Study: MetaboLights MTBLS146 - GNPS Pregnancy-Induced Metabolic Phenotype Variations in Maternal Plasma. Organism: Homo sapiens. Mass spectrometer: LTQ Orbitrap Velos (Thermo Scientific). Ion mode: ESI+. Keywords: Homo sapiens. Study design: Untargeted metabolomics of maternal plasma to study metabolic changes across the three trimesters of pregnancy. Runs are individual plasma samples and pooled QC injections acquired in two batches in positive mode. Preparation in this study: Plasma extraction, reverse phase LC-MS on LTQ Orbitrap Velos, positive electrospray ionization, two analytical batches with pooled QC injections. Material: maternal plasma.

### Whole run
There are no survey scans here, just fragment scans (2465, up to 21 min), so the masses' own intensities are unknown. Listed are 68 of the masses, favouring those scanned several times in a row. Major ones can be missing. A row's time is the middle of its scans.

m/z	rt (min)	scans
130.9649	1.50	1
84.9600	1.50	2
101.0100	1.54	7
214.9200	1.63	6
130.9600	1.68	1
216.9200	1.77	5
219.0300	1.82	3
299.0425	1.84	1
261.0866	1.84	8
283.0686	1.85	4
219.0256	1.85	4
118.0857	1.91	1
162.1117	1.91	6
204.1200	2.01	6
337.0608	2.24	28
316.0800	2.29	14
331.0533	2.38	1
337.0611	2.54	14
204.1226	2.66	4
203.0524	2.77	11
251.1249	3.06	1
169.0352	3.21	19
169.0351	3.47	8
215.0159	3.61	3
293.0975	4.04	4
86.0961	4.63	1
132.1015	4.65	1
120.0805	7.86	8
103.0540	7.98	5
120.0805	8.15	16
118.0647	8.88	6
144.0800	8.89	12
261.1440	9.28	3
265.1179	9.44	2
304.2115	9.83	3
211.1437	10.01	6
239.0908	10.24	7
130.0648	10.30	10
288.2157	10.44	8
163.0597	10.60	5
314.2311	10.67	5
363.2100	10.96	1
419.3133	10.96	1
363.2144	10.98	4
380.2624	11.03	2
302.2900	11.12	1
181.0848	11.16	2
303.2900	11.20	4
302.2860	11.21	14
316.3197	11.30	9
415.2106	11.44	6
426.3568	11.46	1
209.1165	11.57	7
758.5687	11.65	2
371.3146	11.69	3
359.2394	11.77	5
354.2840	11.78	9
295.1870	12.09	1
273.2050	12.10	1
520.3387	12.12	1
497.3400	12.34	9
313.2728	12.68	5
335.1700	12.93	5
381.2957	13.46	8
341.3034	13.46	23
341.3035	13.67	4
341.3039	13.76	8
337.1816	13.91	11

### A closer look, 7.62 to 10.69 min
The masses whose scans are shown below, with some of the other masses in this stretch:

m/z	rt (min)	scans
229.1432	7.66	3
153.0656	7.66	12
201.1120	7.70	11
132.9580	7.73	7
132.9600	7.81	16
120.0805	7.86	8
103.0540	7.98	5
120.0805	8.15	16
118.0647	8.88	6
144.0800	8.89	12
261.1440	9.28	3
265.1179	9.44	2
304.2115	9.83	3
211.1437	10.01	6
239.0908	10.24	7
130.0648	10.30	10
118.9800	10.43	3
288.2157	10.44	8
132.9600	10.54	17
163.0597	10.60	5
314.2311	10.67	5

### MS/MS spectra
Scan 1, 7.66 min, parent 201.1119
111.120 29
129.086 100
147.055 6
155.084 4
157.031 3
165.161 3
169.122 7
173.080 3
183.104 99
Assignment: Best ion formula, uncertain: C10H17O4+. A better scan would help confirm this. Much of the strong signal is not assigned to this ion.

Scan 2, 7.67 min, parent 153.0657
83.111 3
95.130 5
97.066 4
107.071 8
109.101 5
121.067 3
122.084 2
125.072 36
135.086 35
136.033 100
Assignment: Best ion formula, uncertain: C7H9N2O2+. A better scan would help confirm this. Much of the strong signal is not assigned to this ion.

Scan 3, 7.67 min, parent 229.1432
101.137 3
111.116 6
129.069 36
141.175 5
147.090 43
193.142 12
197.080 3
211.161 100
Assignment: Best ion formula, uncertain: C12H21O4+. A better scan would help confirm this. Much of the strong signal is not assigned to this ion.

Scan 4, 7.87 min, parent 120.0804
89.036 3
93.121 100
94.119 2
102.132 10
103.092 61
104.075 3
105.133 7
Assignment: Best ion formula, uncertain: C8H10N+. A better scan would help confirm this. Much of the strong signal is not assigned to this ion.

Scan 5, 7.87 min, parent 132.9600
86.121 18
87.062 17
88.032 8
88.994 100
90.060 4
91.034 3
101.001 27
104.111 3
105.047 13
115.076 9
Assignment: Likely inorganic or metal-containing ion. A better scan would help confirm this. Confidence 0.78.

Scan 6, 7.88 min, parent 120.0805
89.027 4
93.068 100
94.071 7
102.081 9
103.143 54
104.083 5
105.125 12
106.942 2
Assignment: Ion formula C8H10N+; adduct and structure open. A better scan would help confirm this. Much of the strong signal is not assigned to this ion.

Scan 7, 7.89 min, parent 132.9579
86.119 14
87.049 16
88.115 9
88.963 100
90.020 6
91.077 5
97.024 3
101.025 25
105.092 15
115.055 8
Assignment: Likely inorganic or metal-containing ion. A better scan would help confirm this. Confidence 0.68.

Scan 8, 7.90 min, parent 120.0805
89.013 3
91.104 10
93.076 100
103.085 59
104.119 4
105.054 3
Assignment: Best ion formula, uncertain: C8H10N+. A better scan would help confirm this. Much of the strong signal is not assigned to this ion.

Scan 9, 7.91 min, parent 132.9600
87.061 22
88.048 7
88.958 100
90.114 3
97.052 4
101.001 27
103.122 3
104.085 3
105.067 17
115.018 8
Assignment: Likely inorganic or metal-containing ion. A better scan would help confirm this. Confidence 0.78.

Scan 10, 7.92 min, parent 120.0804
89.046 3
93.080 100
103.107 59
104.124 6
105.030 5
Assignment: Best ion formula, uncertain: C8H10N+. A better scan would help confirm this. Much of the strong signal is not assigned to this ion.

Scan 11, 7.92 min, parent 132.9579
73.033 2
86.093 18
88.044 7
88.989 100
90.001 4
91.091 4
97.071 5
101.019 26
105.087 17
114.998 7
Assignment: Likely inorganic or metal-containing ion. A better scan would help confirm this. Confidence 0.65.

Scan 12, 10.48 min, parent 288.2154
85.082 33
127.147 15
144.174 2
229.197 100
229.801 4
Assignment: Best ion formula, uncertain: C15H30NO4+. A better scan would help confirm this. Much of the strong signal is not assigned to this ion.

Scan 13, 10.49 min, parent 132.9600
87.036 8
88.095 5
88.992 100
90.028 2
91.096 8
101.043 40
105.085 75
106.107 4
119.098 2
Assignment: Likely inorganic or metal-containing ion. A better scan would help confirm this. Confidence 0.78.

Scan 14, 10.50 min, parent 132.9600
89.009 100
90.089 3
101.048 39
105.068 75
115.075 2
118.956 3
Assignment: Likely inorganic or metal-containing ion. A better scan would help confirm this. Confidence 0.78.

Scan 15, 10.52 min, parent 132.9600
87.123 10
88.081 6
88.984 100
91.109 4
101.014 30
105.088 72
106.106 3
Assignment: Likely inorganic or metal-containing ion. A better scan would help confirm this. Confidence 0.78.

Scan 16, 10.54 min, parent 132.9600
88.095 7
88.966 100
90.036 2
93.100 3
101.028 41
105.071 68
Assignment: Likely inorganic or metal-containing ion. A better scan would help confirm this. Confidence 0.78.

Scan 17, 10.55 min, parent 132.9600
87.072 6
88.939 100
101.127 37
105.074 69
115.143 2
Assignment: Likely inorganic or metal-containing ion. A better scan would help confirm this. Confidence 0.78.

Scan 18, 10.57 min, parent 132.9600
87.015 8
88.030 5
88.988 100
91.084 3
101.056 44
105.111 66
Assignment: Likely inorganic or metal-containing ion. A better scan would help confirm this. Confidence 0.78.

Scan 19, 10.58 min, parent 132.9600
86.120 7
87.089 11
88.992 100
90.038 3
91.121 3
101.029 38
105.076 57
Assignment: Likely inorganic or metal-containing ion. A better scan would help confirm this. Confidence 0.78.

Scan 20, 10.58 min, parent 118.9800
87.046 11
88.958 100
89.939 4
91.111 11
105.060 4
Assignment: Likely inorganic or metal-containing ion. A better scan would help confirm this. Confidence 0.78.

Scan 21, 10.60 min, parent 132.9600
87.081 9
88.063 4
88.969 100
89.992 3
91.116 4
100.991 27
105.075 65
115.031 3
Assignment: Likely inorganic or metal-containing ion. A better scan would help confirm this. Confidence 0.78.

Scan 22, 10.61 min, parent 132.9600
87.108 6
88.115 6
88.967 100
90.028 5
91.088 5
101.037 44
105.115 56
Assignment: Likely inorganic or metal-containing ion. A better scan would help confirm this. Confidence 0.78.

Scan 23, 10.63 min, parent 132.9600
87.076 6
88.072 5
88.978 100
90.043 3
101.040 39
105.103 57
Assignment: Likely inorganic or metal-containing ion. A better scan would help confirm this. Confidence 0.78.

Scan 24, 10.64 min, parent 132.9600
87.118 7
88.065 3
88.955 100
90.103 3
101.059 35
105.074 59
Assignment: Likely inorganic or metal-containing ion. A better scan would help confirm this. Confidence 0.78.

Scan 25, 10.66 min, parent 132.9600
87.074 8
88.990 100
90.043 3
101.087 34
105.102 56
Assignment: Likely inorganic or metal-containing ion. A better scan would help confirm this. Confidence 0.78.

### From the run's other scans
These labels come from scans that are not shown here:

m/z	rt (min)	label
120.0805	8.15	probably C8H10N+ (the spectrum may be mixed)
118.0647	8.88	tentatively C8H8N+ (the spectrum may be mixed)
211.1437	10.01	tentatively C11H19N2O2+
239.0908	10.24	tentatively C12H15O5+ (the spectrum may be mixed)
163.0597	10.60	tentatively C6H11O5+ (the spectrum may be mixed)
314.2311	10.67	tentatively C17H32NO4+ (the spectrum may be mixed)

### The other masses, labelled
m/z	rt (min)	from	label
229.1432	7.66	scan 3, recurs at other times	tentatively C12H21O4+ (the spectrum may be mixed) (perhaps background, or a peak's tail)
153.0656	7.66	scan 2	tentatively C7H9N2O2+ (the spectrum may be mixed)
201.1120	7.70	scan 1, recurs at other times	tentatively C10H17O4+ (the spectrum may be mixed) (perhaps background, or a peak's tail)
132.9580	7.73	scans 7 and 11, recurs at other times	probably an inorganic or metal-containing ion (perhaps background, or a peak's tail)
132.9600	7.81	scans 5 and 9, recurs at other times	probably an inorganic or metal-containing ion (perhaps background, or a peak's tail)
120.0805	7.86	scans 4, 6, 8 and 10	tentatively C8H10N+ (the spectrum may be mixed)
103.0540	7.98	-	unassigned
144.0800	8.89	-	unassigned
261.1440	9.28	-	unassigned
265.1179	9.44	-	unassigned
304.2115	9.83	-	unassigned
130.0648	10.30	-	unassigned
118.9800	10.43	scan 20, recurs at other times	probably an inorganic or metal-containing ion (perhaps background, or a peak's tail)
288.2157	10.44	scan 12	tentatively C15H30NO4+ (the spectrum may be mixed)
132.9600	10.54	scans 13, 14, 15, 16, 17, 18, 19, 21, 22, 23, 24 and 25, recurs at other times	probably an inorganic or metal-containing ion (perhaps background, or a peak's tail)